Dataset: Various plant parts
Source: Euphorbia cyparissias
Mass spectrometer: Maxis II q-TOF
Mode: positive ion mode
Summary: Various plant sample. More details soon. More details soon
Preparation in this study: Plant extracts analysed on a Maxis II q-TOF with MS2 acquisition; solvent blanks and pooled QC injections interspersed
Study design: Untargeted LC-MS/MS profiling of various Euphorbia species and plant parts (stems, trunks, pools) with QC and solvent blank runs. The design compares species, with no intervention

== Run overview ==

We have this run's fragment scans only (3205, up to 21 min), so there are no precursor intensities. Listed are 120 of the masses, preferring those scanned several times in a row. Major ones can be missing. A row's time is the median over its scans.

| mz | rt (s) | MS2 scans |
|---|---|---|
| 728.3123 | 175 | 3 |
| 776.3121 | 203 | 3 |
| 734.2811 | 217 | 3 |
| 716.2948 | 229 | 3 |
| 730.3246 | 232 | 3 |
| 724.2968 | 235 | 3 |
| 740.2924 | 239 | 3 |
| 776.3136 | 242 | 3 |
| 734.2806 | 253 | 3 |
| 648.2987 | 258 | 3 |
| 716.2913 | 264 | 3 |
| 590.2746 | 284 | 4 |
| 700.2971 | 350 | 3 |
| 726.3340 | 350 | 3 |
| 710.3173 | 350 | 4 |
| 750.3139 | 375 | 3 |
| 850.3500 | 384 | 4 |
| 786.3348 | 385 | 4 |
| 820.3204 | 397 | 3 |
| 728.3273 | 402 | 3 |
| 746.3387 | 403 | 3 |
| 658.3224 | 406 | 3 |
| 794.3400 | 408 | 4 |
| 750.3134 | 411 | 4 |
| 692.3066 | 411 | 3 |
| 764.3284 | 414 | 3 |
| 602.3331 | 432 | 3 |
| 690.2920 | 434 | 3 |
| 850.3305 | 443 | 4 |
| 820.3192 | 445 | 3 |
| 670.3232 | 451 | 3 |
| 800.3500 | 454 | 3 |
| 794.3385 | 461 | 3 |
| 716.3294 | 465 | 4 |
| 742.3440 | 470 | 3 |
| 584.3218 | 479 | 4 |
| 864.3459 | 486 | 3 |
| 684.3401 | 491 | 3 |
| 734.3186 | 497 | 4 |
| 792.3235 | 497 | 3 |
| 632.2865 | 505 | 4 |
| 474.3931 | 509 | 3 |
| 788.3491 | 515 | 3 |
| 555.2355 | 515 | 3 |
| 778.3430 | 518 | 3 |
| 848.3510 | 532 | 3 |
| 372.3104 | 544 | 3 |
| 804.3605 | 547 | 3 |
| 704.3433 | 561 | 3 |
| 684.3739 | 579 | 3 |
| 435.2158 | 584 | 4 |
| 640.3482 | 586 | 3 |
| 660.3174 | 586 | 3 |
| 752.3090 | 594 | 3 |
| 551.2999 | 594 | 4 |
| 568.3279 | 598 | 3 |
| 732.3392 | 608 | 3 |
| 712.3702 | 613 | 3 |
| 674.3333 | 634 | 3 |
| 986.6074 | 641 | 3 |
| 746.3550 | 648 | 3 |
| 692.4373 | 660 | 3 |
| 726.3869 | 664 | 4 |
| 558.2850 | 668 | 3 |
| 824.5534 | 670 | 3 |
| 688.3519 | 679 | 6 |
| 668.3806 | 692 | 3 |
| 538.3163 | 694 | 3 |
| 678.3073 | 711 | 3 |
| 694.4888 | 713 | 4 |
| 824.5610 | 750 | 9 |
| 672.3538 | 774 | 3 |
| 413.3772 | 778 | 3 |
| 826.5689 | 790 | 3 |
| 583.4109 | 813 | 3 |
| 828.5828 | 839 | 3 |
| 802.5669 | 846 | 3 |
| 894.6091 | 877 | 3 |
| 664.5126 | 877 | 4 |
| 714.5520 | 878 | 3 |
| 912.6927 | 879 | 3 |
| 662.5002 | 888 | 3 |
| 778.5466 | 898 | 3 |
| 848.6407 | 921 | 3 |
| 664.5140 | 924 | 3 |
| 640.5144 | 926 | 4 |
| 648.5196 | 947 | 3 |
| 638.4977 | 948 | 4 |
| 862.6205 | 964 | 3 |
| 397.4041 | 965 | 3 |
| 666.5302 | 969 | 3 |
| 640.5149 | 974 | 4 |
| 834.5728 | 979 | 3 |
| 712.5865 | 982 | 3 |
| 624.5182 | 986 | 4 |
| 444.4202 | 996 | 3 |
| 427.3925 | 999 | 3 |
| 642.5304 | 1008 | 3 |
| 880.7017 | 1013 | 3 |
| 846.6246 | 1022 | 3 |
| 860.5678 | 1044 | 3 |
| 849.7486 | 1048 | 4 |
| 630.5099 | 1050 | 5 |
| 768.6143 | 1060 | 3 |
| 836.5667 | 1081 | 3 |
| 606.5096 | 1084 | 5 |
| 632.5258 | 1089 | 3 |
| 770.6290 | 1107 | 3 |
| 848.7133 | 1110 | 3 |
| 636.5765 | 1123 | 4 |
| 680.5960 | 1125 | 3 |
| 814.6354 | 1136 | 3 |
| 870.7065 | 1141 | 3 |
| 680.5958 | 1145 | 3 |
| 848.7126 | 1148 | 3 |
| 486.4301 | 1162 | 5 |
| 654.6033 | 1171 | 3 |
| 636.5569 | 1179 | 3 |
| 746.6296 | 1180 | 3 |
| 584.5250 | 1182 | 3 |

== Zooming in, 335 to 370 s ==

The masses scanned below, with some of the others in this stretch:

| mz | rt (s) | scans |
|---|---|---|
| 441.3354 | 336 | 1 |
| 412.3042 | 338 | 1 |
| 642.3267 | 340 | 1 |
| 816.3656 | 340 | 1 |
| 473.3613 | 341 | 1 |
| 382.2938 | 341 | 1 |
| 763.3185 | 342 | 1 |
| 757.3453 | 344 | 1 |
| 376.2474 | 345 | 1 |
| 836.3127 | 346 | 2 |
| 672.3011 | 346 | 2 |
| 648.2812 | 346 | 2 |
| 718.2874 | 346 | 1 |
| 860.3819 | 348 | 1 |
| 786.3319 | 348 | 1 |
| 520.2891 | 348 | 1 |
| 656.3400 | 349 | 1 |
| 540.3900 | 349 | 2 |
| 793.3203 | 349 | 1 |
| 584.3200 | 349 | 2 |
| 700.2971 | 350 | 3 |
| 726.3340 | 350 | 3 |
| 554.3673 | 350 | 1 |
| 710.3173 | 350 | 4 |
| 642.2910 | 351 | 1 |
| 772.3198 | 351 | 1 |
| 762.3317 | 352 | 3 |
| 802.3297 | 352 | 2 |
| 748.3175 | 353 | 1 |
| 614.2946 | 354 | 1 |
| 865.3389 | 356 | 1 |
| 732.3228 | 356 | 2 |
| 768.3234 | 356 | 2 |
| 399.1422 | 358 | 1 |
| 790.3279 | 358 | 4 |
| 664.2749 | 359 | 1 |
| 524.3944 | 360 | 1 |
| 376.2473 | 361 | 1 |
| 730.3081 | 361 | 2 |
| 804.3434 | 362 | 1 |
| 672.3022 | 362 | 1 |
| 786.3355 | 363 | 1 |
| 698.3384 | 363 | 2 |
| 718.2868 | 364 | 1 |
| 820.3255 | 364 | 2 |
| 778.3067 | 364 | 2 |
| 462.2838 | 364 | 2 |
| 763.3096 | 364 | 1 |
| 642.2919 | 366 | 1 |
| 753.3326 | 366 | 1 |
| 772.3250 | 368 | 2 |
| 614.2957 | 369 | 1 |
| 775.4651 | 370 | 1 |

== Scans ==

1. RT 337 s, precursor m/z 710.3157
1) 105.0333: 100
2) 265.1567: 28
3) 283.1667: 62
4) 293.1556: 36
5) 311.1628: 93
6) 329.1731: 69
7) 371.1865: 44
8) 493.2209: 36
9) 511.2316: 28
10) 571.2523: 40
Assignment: Ion C38H48NO12+, likely [M+NH4]+ of C38H44O12; structure open.
Annotated peaks:
105.0333: C7H5O+
265.1567: C19H21O+
293.1556: C20H21O2+
311.1628: C20H23O3+
329.1731: C20H25O4+
371.1865: C22H27O5+
493.2209: C29H33O7+
511.2316: C29H35O8+ (loss of C9H13NO4)
571.2523: C31H39O10+ (loss of C7H9NO2)

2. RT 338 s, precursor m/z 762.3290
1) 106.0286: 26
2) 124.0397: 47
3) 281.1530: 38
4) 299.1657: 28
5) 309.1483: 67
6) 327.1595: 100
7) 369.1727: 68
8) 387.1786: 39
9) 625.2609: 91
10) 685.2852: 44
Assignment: Composition C38H52NO15+; not identified further.
Annotated peaks:
281.1530: C19H21O2+
299.1657: C19H23O3+
309.1483: C20H21O3+
327.1595: C20H23O4+
387.1786: C22H27O6+
625.2609: C34H41O11+ (loss of C4H11NO4)
685.2852: C36H45O13+ (loss of C2H7NO2)

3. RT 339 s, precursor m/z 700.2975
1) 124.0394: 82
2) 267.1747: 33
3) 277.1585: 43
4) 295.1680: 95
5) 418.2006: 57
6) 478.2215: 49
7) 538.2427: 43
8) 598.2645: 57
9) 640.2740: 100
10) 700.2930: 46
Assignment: [M+H]+ of C36H45NO13; probably Jatrophane 1, C=C1C(OC(C)=O)CC(OC(=O)c2cccnc2)C(C)(C)C=CC(C)C(=O)C2(OC(C)=O)CC(C)(OC(C)=O)C(OC(C)=O)C2C1OC(C)=O or a near isomer.
Chance of each structure for C36H45NO13 [M+H]+:
10% Jatrophane 1, C=C1C(OC(C)=O)CC(OC(=O)c2cccnc2)C(C)(C)C=CC(C)C(=O)C2(OC(C)=O)CC(C)(OC(C)=O)C(OC(C)=O)C2C1OC(C)=O
90% not listed
Annotated peaks:
124.0394: C6H6NO2+
267.1747: C19H23O+
277.1585: C20H21O+
295.1680: C20H23O2+
418.2006: C26H28NO4+
478.2215: C28H32NO6+
538.2427: C30H36NO8+ (loss of C6H10O5)
598.2645: C32H40NO10+ (loss of C4H6O3)
640.2740: C34H42NO11+ (loss of C2H4O2)
700.2930: precursor

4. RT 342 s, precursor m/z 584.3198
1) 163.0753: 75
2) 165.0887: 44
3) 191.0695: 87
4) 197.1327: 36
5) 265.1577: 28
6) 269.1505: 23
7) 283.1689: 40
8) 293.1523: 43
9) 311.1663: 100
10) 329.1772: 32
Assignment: Candidate ion formulas, none certain: C31H47NNaO8+, score 0.10.

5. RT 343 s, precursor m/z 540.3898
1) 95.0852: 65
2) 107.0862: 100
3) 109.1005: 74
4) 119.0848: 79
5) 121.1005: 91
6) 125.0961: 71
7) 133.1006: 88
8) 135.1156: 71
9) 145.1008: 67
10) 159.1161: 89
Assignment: Composition C30H54NO7+; not identified further.
Annotated peaks:
95.0852: C7H11+
107.0862: C8H11+
109.1005: C8H13+
119.0848: C9H11+
121.1005: C9H13+
125.0961: C8H13O+
133.1006: C10H13+
135.1156: C10H15+
145.1008: C11H13+
159.1161: C12H15+

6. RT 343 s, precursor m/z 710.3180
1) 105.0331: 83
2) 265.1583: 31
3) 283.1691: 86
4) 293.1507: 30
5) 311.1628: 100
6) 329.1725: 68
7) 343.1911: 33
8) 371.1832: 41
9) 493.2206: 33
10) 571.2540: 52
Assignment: Composition C38H48NO12+; not identified further.
Annotated peaks:
105.0331: C7H5O+
265.1583: C19H21O+
283.1691: C19H23O2+
311.1628: C20H23O3+
329.1725: C20H25O4+
343.1911: C21H27O4+
371.1832: C22H27O5+
493.2206: C29H33O7+
571.2540: C31H39O10+ (loss of C7H9NO2)

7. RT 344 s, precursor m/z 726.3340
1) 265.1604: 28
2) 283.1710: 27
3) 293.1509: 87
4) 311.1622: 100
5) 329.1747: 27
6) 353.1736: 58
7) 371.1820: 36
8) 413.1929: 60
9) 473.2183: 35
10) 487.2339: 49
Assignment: Composition C35H52NO15+; not identified further.
Annotated peaks:
265.1604: C19H21O+
283.1710: C19H23O2+
311.1622: C20H23O3+
329.1747: C20H25O4+
353.1736: C22H25O4+
371.1820: C29H23+
413.1929: C24H29O6+
473.2183: C26H33O8+
487.2339: C27H35O8+

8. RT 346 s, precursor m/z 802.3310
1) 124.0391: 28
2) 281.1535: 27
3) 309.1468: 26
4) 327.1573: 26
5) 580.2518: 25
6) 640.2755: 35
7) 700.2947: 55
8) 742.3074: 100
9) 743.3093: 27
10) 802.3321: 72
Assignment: Ion C40H52NO16+, likely [M+H]+ of C40H51NO16; structure open.
Annotated peaks:
124.0391: C6H6NO2+
281.1535: C19H21O2+
309.1468: C20H21O3+
327.1573: C20H23O4+
580.2518: C32H38NO9+
640.2755: C34H42NO11+ (loss of C6H10O5)
700.2947: C36H46NO13+ (loss of C4H6O3)
742.3074: C38H48NO14+ (loss of C2H4O2)
802.3321: precursor

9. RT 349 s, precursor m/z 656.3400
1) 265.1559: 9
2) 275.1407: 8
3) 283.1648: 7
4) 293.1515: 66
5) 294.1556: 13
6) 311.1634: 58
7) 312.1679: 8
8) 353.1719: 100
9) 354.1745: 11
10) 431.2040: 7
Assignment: Candidate ion formulas, none certain: C34H51NNaO10+, score 0.09.

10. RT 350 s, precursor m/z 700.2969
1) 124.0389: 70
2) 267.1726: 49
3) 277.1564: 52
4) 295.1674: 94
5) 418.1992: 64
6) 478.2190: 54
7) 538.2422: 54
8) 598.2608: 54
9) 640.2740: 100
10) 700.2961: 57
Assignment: [M+H]+ of C36H45NO13; probably Jatrophane 1, C=C1C(OC(C)=O)CC(OC(=O)c2cccnc2)C(C)(C)C=CC(C)C(=O)C2(OC(C)=O)CC(C)(OC(C)=O)C(OC(C)=O)C2C1OC(C)=O or a near isomer.
Chance of each structure for C36H45NO13 [M+H]+:
10% Jatrophane 1, C=C1C(OC(C)=O)CC(OC(=O)c2cccnc2)C(C)(C)C=CC(C)C(=O)C2(OC(C)=O)CC(C)(OC(C)=O)C(OC(C)=O)C2C1OC(C)=O
90% not listed
Annotated peaks:
124.0389: C6H6NO2+
267.1726: C19H23O+
295.1674: C20H23O2+
418.1992: C26H28NO4+
538.2422: C30H36NO8+ (loss of C6H10O5)
640.2740: C34H42NO11+ (loss of C2H4O2)
700.2961: precursor

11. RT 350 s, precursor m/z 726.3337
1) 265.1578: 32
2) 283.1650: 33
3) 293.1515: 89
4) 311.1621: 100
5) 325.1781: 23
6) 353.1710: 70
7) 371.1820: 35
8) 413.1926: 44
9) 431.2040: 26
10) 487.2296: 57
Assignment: Composition C35H52NO15+; not identified further.
Annotated peaks:
265.1578: C19H21O+
293.1515: C20H21O2+
311.1621: C20H23O3+
325.1781: C21H25O3+
371.1820: C29H23+
413.1926: C24H29O6+
431.2040: C24H31O7+
487.2296: C27H35O8+

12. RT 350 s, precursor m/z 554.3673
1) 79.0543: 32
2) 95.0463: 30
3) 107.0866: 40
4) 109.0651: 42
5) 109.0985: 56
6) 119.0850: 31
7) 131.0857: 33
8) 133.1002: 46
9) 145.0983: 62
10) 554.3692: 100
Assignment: Ion formula probably C30H52NO8+. This ion alone may not settle the call.

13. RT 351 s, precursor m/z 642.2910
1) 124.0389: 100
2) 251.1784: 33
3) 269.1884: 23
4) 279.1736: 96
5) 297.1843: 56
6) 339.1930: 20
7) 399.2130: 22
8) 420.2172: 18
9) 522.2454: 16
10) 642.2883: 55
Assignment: [M+H]+ of C34H43NO11; a weak lead is C=C1C(OC(C)=O)CC(OC(=O)c2cccnc2)C(C)(C)C=CC(C)C(=O)C2(OC(C)=O)CC(C)C(OC(C)=O)C2C1OC(C)=O or something close to it. Likely class: Prenol lipids.
Chance of each structure for C34H43NO11 [M+H]+:
27% C=C1C(OC(C)=O)CC(OC(=O)c2cccnc2)C(C)(C)C=CC(C)C(=O)C2(OC(C)=O)CC(C)C(OC(C)=O)C2C1OC(C)=O
7% C=C1CC(OC(C)=O)C(OC(=O)c2cccnc2)C(C)(C)C=CC(C)C(=O)C2(OC(C)=O)CC(C)C(OC(C)=O)C2C1OC(C)=O
66% not listed
Annotated peaks:
124.0389: C6H6NO2+
251.1784: C19H23+
269.1884: C19H25O+
279.1736: C20H23O+
297.1843: C20H25O2+
339.1930: C22H27O3+
399.2130: C31H27+
420.2172: C26H30NO4+
642.2883: precursor

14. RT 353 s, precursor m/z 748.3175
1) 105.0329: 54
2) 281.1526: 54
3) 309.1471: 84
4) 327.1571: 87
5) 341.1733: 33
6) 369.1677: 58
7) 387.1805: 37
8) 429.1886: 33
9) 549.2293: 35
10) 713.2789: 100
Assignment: Composition C37H50NO15+; not identified further. Likely class: Carboxylic acids and derivatives.
Annotated peaks:
105.0329: C7H5O+
281.1526: C19H21O2+
309.1471: C20H21O3+
327.1571: C20H23O4+
341.1733: C21H25O4+
369.1677: C22H25O5+
387.1805: C22H27O6+
429.1886: C24H29O7+
549.2293: C28H37O11+ (loss of C9H13NO4)
713.2789: C37H45O14+ (loss of H2O + NH3)

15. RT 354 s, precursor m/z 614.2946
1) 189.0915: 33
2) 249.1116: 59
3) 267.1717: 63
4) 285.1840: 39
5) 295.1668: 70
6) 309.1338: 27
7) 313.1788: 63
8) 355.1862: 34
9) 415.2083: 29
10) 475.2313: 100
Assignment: Composition C33H44NO10+; not identified further.
Annotated peaks:
189.0915: C12H13O2+
249.1116: C14H17O4+
285.1840: C19H25O2+
309.1338: C16H21O6+
313.1788: C20H25O3+
415.2083: C24H31O6+ (loss of C9H13NO4)
475.2313: C26H35O8+ (loss of C7H9NO2)

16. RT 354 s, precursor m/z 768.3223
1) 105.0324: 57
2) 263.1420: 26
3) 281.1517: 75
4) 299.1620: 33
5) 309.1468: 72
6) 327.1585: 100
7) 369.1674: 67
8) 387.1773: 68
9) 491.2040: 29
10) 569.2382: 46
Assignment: Composition C40H50NO14+; not identified further.
Annotated peaks:
105.0324: C7H5O+
263.1420: C19H19O+
281.1517: C19H21O2+
299.1620: C19H23O3+
309.1468: C20H21O3+
327.1585: C20H23O4+
369.1674: C22H25O5+
491.2040: C29H31O7+
569.2382: C31H37O10+ (loss of C9H13NO4)

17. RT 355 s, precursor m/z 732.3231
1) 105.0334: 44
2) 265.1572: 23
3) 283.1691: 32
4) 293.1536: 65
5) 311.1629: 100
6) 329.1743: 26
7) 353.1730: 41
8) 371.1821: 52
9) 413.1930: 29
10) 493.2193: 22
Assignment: Ion C37H50NO14+, likely [M+NH4]+ of C37H46O14; structure open.
Annotated peaks:
105.0334: C7H5O+
265.1572: C19H21O+
283.1691: C19H23O2+
293.1536: C20H21O2+
311.1629: C20H23O3+
329.1743: C20H25O4+
353.1730: C22H25O4+
371.1821: C29H23+
413.1930: C24H29O6+
493.2193: C29H33O7+

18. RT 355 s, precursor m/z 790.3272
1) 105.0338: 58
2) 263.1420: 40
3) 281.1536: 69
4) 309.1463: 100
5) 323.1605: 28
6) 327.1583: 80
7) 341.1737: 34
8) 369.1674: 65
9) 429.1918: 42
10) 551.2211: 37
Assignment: Composition C39H52NO16+; not identified further.
Annotated peaks:
105.0338: C7H5O+
263.1420: C19H19O+
281.1536: C19H21O2+
309.1463: C20H21O3+
327.1583: C20H23O4+
341.1737: C21H25O4+
369.1674: C22H25O5+
429.1918: C24H29O7+
551.2211: C23H37NO14+•

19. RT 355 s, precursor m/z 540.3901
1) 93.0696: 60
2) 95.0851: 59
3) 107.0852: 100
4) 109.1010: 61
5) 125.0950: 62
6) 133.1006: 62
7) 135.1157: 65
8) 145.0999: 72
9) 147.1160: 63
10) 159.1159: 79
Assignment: Ion C30H54NO7+, likely [M+NH4]+ of C30H50O7; structure open.
Annotated peaks:
93.0696: C7H9+
95.0851: C7H11+
107.0852: C8H11+
109.1010: C8H13+
125.0950: C8H13O+
133.1006: C10H13+
135.1157: C10H15+
145.0999: C11H13+
147.1160: C11H15+
159.1159: C12H15+

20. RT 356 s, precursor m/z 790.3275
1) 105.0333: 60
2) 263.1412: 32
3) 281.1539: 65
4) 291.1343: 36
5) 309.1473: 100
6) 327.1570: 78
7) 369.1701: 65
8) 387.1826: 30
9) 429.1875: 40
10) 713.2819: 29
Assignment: Composition C39H52NO16+; not identified further.
Annotated peaks:
105.0333: C7H5O+
263.1412: C19H19O+
281.1539: C19H21O2+
309.1473: C20H21O3+
327.1570: C20H23O4+
369.1701: C22H25O5+
713.2819: C37H45O14+ (loss of C2H7NO2)

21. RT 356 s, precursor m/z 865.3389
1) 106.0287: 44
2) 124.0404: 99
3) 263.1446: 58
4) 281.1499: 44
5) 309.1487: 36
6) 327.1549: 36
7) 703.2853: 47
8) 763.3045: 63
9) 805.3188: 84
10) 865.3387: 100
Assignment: Ion formula probably C44H53N2O16+.
Annotated peaks:
106.0287: C6H4NO+
124.0404: C6H6NO2+
263.1446: C19H19O+
281.1499: C14H21N2O4+
309.1487: C20H21O3+
327.1549: C15H23N2O6+
703.2853: C38H43N2O11+ (loss of C6H10O5)
763.3045: C40H47N2O13+ (loss of C4H6O3)
805.3188: C42H49N2O14+ (loss of C2H4O2)
865.3387: precursor

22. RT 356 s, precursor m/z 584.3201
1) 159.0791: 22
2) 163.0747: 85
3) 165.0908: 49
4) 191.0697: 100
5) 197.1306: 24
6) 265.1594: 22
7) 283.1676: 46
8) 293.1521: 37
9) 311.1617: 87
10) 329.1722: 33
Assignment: No annotation.

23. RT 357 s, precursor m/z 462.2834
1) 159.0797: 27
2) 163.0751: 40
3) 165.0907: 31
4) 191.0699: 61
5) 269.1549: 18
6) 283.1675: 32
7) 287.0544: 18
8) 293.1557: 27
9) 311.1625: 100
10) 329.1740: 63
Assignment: Ion formula probably C26H40NO6+.
Annotated peaks:
159.0797: C11H11O+
163.0751: C10H11O2+
165.0907: C10H13O2+
191.0699: C11H11O3+
269.1549: C18H21O2+ (loss of C8H19NO4)
283.1675: C19H23O2+ (loss of C7H17NO4)
329.1740: C20H25O4+ (loss of C6H15NO2)

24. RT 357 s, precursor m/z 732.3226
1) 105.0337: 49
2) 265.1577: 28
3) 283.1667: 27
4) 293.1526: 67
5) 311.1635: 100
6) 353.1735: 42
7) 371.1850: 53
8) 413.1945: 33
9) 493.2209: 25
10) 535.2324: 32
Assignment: Ion C37H50NO14+, likely [M+NH4]+ of C37H46O14; structure open. A better scan would help confirm this.
Annotated peaks:
105.0337: C7H5O+
265.1577: C19H21O+
293.1526: C20H21O2+
311.1635: C20H23O3+
353.1735: C22H25O4+
371.1850: C22H27O5+
413.1945: C24H29O6+
493.2209: C29H33O7+
535.2324: C31H35O8+ (loss of C6H15NO6)

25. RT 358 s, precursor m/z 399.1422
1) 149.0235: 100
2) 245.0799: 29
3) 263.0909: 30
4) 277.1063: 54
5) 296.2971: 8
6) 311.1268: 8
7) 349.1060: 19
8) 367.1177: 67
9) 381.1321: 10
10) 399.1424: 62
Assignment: Ion C22H23O7+, likely [M+H]+ of C22H22O7; structure open.
Annotated peaks:
149.0235: C8H5O3+
245.0799: C14H13O4+ (loss of C8H10O3)
263.0909: C14H15O5+ (loss of C8H8O2)
277.1063: C15H17O5+ (loss of C7H6O2)
311.1268: C19H19O4+ (loss of C3H4O3)
349.1060: C21H17O5+
367.1177: C21H19O6+ (loss of CH4O)
381.1321: C22H21O6+ (loss of H2O)
399.1424: precursor

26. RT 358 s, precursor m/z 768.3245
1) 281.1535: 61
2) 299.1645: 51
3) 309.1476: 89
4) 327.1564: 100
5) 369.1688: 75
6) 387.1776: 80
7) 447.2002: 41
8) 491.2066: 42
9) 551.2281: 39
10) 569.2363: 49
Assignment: Ion C40H50NO14+, likely [M+NH4]+ of C40H46O14; structure open.
Annotated peaks:
281.1535: C19H21O2+
299.1645: C19H23O3+
309.1476: C20H21O3+
369.1688: C22H25O5+
387.1776: C22H27O6+
447.2002: C24H31O8+
491.2066: C29H31O7+
551.2281: C31H35O9+
569.2363: C31H37O10+ (loss of C9H13NO4)

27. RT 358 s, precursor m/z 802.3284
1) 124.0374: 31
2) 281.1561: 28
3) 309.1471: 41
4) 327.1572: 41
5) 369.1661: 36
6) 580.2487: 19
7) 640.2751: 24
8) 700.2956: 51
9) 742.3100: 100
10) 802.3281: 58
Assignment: Ion C40H52NO16+, likely [M+H]+ of C40H51NO16; structure open.
Annotated peaks:
309.1471: C20H21O3+
327.1572: C20H23O4+
369.1661: C29H21+
580.2487: C29H40O12+•
640.2751: C34H42NO11+ (loss of C6H10O5)
700.2956: C36H46NO13+ (loss of C4H6O3)
742.3100: C38H48NO14+ (loss of C2H4O2)
802.3281: precursor

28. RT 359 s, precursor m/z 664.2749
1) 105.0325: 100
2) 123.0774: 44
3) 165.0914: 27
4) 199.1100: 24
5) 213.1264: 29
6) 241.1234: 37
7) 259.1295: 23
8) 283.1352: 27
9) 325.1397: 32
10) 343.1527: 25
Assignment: No confident match or formula.

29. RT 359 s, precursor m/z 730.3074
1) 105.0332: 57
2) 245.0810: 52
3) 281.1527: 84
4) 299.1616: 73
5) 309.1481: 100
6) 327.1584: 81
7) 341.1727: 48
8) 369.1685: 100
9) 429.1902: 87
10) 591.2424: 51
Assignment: [M+NH4]+ of C37H44O14; a weak lead is C=C1C(OC(=O)c2ccccc2)C(OC(C)=O)C(=O)C(C)(C)C=CC(C)C(=O)C2(OC(C)=O)CC(C)(OC(C)=O)C(OC(C)=O)C2C1OC(C)=O or something close to it. Likely class: Prenol lipids.
Annotated peaks:
105.0332: C7H5O+
245.0810: C14H13O4+
281.1527: C19H21O2+
309.1481: C20H21O3+
327.1584: C20H23O4+
341.1727: C21H25O4+
369.1685: C22H25O5+
429.1902: C24H29O7+
591.2424: C30H39O12+ (loss of C7H9NO2)

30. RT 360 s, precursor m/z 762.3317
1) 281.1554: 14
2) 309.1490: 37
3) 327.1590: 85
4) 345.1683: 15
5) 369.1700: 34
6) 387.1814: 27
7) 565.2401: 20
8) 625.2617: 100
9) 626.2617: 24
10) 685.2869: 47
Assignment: Precursor ion composition C38H52NO15+; no structure assigned.
Annotated peaks:
281.1554: C19H21O2+
309.1490: C20H21O3+
327.1590: C20H23O4+
345.1683: C20H25O5+
369.1700: C22H25O5+
387.1814: C22H27O6+
565.2401: C32H37O9+ (loss of C6H15NO6)
625.2617: C34H41O11+ (loss of C4H11NO4)
626.2617: C33H40NO11+ (loss of C5H12O4)
685.2869: C36H45O13+ (loss of C2H7NO2)

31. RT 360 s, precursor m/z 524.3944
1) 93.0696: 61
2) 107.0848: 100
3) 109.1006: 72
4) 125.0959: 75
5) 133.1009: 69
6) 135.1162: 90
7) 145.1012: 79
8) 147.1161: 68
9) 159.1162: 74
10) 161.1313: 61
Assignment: Ion C30H54NO6+, likely [M+NH4]+ of C30H50O6; structure open.
Annotated peaks:
93.0696: C7H9+
107.0848: C8H11+
109.1006: C8H13+
125.0959: C8H13O+
133.1009: C10H13+
135.1162: C10H15+
145.1012: C11H13+
147.1161: C11H15+
159.1162: C12H15+
161.1313: C12H17+

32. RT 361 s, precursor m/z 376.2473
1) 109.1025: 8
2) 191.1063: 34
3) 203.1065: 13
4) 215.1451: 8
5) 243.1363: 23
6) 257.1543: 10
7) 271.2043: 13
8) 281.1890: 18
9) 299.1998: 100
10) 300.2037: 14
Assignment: Ion C22H34NO4+, likely [M+NH4]+ of C22H30O4; structure open.
Annotated peaks:
191.1063: C12H15O2+ (loss of C10H19NO2)
203.1065: C13H15O2+ (loss of C9H19NO2)
243.1363: C16H19O2+ (loss of C6H15NO2)
257.1543: C17H21O2+ (loss of C5H13NO2)
271.2043: C19H27O+ (loss of C3H7NO3)
281.1890: C20H25O+
299.1998: C20H27O2+ (loss of C2H7NO2)

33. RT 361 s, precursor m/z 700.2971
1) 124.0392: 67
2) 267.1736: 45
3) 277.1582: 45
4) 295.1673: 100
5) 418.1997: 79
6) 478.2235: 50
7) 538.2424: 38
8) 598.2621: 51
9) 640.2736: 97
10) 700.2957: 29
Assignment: [M+H]+ of C36H45NO13; probably Jatrophane 1, C=C1C(OC(C)=O)CC(OC(=O)c2cccnc2)C(C)(C)C=CC(C)C(=O)C2(OC(C)=O)CC(C)(OC(C)=O)C(OC(C)=O)C2C1OC(C)=O or a near isomer.
Annotated peaks:
124.0392: C6H6NO2+
267.1736: C19H23O+
277.1582: C20H21O+
295.1673: C20H23O2+
418.1997: C26H28NO4+
478.2235: C28H32NO6+
538.2424: C30H36NO8+ (loss of C6H10O5)
640.2736: C34H42NO11+ (loss of C2H4O2)
700.2957: precursor

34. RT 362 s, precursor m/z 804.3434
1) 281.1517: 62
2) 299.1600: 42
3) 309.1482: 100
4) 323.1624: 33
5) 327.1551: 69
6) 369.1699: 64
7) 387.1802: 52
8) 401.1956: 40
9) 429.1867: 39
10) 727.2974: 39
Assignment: Composition C40H54NO16+; not identified further.
Annotated peaks:
281.1517: C19H21O2+
309.1482: C20H21O3+
323.1624: C21H23O3+
369.1699: C22H25O5+
387.1802: C22H27O6+
401.1956: C23H29O6+
429.1867: C31H25O2+
727.2974: C38H47O14+ (loss of C2H7NO2)

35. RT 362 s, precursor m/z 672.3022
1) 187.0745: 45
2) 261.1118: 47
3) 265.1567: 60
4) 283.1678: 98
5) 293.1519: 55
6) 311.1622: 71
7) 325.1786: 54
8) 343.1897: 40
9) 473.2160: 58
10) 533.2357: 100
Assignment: [M+NH4]+ of C35H42O12; a weak lead is C=C1C(OC(C)=O)C(OC(C)=O)C(=O)C(C)(C)C=CC(C)C(=O)C2(OC(C)=O)CC(C)C(OC(C)=O)C2C1OC(=O)c1ccccc1 or something close to it. Likely class: Prenol lipids.
Annotated peaks:
187.0745: C12H11O2+
261.1118: C15H17O4+
265.1567: C19H21O+
283.1678: C19H23O2+
293.1519: C20H21O2+
311.1622: C20H23O3+
325.1786: C21H25O3+
343.1897: C21H27O4+
473.2160: C26H33O8+ (loss of C9H13NO4)
533.2357: C28H37O10+ (loss of C7H9NO2)

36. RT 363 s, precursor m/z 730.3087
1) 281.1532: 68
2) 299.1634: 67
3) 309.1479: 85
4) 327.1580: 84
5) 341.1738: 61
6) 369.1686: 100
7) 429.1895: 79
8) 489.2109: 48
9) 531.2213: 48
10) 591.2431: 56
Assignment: [M+NH4]+ of C37H44O14; a weak lead is C=C1C(OC(=O)c2ccccc2)C(OC(C)=O)C(=O)C(C)(C)C=CC(C)C(=O)C2(OC(C)=O)CC(C)(OC(C)=O)C(OC(C)=O)C2C1OC(C)=O or something close to it.
Annotated peaks:
281.1532: C19H21O2+
299.1634: C19H23O3+
309.1479: C20H21O3+
327.1580: C20H23O4+
341.1738: C21H25O4+
369.1686: C22H25O5+
429.1895: C24H29O7+
489.2109: C26H33O9+
531.2213: C28H35O10+ (loss of C9H13NO4)
591.2431: C30H39O12+ (loss of C7H9NO2)

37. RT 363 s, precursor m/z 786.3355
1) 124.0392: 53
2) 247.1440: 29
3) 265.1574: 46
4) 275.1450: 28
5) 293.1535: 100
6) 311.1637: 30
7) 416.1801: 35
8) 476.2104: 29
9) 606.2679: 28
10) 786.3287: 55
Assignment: Ion formula probably C40H52NO15+.
Chance of each structure for C40H51NO15 [M+H]+:
38% Euphodendrophane F, (rel)-, CC(=O)OCC1=CC2C(OC(C)=O)C(C)(OC(C)=O)CC2(OC(C)=O)C(=O)C(C)C=CC(C)(C)C(OC(=O)c2cccnc2)C(OC(C)=O)C1OC(=O)C(C)C
62% not listed
Annotated peaks:
124.0392: C6H6NO2+
265.1574: C19H21O+
275.1450: C20H19O+
293.1535: C20H21O2+
311.1637: C20H23O3+
606.2679: C34H40NO9+ (loss of C6H12O6)
786.3287: precursor

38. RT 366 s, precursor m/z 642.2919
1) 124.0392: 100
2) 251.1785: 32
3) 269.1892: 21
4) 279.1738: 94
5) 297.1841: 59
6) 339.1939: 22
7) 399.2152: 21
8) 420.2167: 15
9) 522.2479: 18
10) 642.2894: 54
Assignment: [M+H]+ of C34H43NO11; a weak lead is C=C1C(OC(C)=O)CC(OC(=O)c2cccnc2)C(C)(C)C=CC(C)C(=O)C2(OC(C)=O)CC(C)C(OC(C)=O)C2C1OC(C)=O or something close to it. Likely class: Prenol lipids.
Chance of each structure for C34H43NO11 [M+H]+:
27% C=C1C(OC(C)=O)CC(OC(=O)c2cccnc2)C(C)(C)C=CC(C)C(=O)C2(OC(C)=O)CC(C)C(OC(C)=O)C2C1OC(C)=O
7% C=C1CC(OC(C)=O)C(OC(=O)c2cccnc2)C(C)(C)C=CC(C)C(=O)C2(OC(C)=O)CC(C)C(OC(C)=O)C2C1OC(C)=O
66% not listed
Annotated peaks:
124.0392: C6H6NO2+
251.1785: C19H23+
269.1892: C19H25O+
279.1738: C20H23O+
297.1841: C20H25O2+
339.1939: C22H27O3+
399.2152: C24H31O5+
420.2167: C26H30NO4+
522.2479: C30H36NO7+ (loss of C4H8O4)
642.2894: precursor

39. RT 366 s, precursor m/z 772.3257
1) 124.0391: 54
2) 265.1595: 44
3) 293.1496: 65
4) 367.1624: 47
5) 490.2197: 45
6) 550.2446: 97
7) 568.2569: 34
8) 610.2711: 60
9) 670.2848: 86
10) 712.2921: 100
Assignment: Precursor loses C6H10O5 to 610.2711.

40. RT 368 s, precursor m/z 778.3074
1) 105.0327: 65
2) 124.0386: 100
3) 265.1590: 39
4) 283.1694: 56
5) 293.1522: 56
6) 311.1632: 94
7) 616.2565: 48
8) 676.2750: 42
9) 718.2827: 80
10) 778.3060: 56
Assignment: Ion C41H48NO14+, likely [M+H]+ of C41H47NO14; structure open.
Chance of each structure for C41H47NO14 [M+H]+:
11% Kansuinin e, C=C1C(OC(C)=O)C(OC(=O)c2ccccc2)C(OC(=O)c2cccnc2)C(C)(C)C2OC2C(C)C(=O)C2(OC(C)=O)CC(C)C(OC(C)=O)C2C1OC(C)=O
89% not listed
Annotated peaks:
105.0327: C7H5O+
124.0386: C6H6NO2+
265.1590: C19H21O+
283.1694: C19H23O2+
293.1522: C20H21O2+
311.1632: C20H23O3+
616.2565: C35H38NO9+ (loss of C6H10O5)
676.2750: C37H42NO11+ (loss of C4H6O3)
718.2827: C39H44NO12+ (loss of C2H4O2)
778.3060: precursor

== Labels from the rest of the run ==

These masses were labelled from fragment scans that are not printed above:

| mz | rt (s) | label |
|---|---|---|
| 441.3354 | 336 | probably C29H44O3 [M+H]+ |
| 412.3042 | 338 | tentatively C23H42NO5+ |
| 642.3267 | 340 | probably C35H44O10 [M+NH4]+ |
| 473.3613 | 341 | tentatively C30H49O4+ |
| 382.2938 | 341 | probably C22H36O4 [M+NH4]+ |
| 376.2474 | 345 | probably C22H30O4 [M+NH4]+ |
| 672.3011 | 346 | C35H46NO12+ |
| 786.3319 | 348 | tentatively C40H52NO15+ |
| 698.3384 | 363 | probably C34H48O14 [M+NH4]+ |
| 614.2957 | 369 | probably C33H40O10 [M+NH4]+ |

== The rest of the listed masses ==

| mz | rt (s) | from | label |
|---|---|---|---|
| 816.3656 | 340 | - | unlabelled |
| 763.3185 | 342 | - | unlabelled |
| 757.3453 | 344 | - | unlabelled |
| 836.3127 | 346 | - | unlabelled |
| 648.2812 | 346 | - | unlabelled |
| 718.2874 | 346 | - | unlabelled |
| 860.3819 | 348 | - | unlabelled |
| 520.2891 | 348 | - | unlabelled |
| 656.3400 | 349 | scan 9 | unlabelled |
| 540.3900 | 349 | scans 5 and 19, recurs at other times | probably C30H50O7 [M+NH4]+ (perhaps background, or a peak's tail) |
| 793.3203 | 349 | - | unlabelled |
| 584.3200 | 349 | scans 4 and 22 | unlabelled |
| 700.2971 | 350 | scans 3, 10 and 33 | likely Jatrophane 1 or an isomer, C36H45NO13 [M+H]+ |
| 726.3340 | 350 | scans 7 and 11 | C35H52NO15+ |
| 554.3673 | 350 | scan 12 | tentatively C30H52NO8+ |
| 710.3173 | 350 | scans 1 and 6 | probably C38H44O12 [M+NH4]+ |
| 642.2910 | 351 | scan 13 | tentatively C=C1C(OC(C)=O)CC(OC(=O)c2cccnc2)C(C)(C)C=CC(C)C(=O)C2(OC(C)=O)CC(C)C(OC(C)=O)C2C1OC(C)=O or an isomer, C34H43NO11 [M+H]+ |
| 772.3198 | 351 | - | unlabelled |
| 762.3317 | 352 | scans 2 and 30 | C38H52NO15+ |
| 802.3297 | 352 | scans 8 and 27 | probably C40H51NO16 [M+H]+ |
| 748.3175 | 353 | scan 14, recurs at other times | C37H50NO15+ (perhaps background, or a peak's tail) |
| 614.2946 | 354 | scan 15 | C33H44NO10+ |
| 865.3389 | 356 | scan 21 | tentatively C44H53N2O16+ |
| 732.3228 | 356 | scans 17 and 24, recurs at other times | probably C37H46O14 [M+NH4]+ (perhaps background, or a peak's tail) |
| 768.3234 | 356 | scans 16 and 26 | probably C40H46O14 [M+NH4]+ |
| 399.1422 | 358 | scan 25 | probably C22H22O7 [M+H]+ |
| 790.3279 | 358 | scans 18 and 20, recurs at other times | C39H52NO16+ (perhaps background, or a peak's tail) |
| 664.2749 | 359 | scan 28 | unlabelled |
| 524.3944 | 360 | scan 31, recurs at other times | probably C30H50O6 [M+NH4]+ (perhaps background, or a peak's tail) |
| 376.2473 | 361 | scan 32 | probably C22H30O4 [M+NH4]+ |
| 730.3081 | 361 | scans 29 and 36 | tentatively C=C1C(OC(=O)c2ccccc2)C(OC(C)=O)C(=O)C(C)(C)C=CC(C)C(=O)C2(OC(C)=O)CC(C)(OC(C)=O)C(OC(C)=O)C2C1OC(C)=O or an isomer, C37H44O14 [M+NH4]+ |
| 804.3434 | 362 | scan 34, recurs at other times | C40H54NO16+ (perhaps background, or a peak's tail) |
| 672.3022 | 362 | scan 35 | tentatively C=C1C(OC(C)=O)C(OC(C)=O)C(=O)C(C)(C)C=CC(C)C(=O)C2(OC(C)=O)CC(C)C(OC(C)=O)C2C1OC(=O)c1ccccc1 or an isomer, C35H42O12 [M+NH4]+ |
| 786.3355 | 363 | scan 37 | tentatively C40H52NO15+ |
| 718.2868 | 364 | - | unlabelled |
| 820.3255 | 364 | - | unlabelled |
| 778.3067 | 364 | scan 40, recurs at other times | probably C41H47NO14 [M+H]+ (perhaps background, or a peak's tail) |
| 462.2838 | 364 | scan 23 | tentatively C26H40NO6+ |
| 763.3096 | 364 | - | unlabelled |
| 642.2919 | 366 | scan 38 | tentatively C=C1C(OC(C)=O)CC(OC(=O)c2cccnc2)C(C)(C)C=CC(C)C(=O)C2(OC(C)=O)CC(C)C(OC(C)=O)C2C1OC(C)=O or an isomer, C34H43NO11 [M+H]+ |
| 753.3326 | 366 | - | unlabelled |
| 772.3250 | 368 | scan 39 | unlabelled |
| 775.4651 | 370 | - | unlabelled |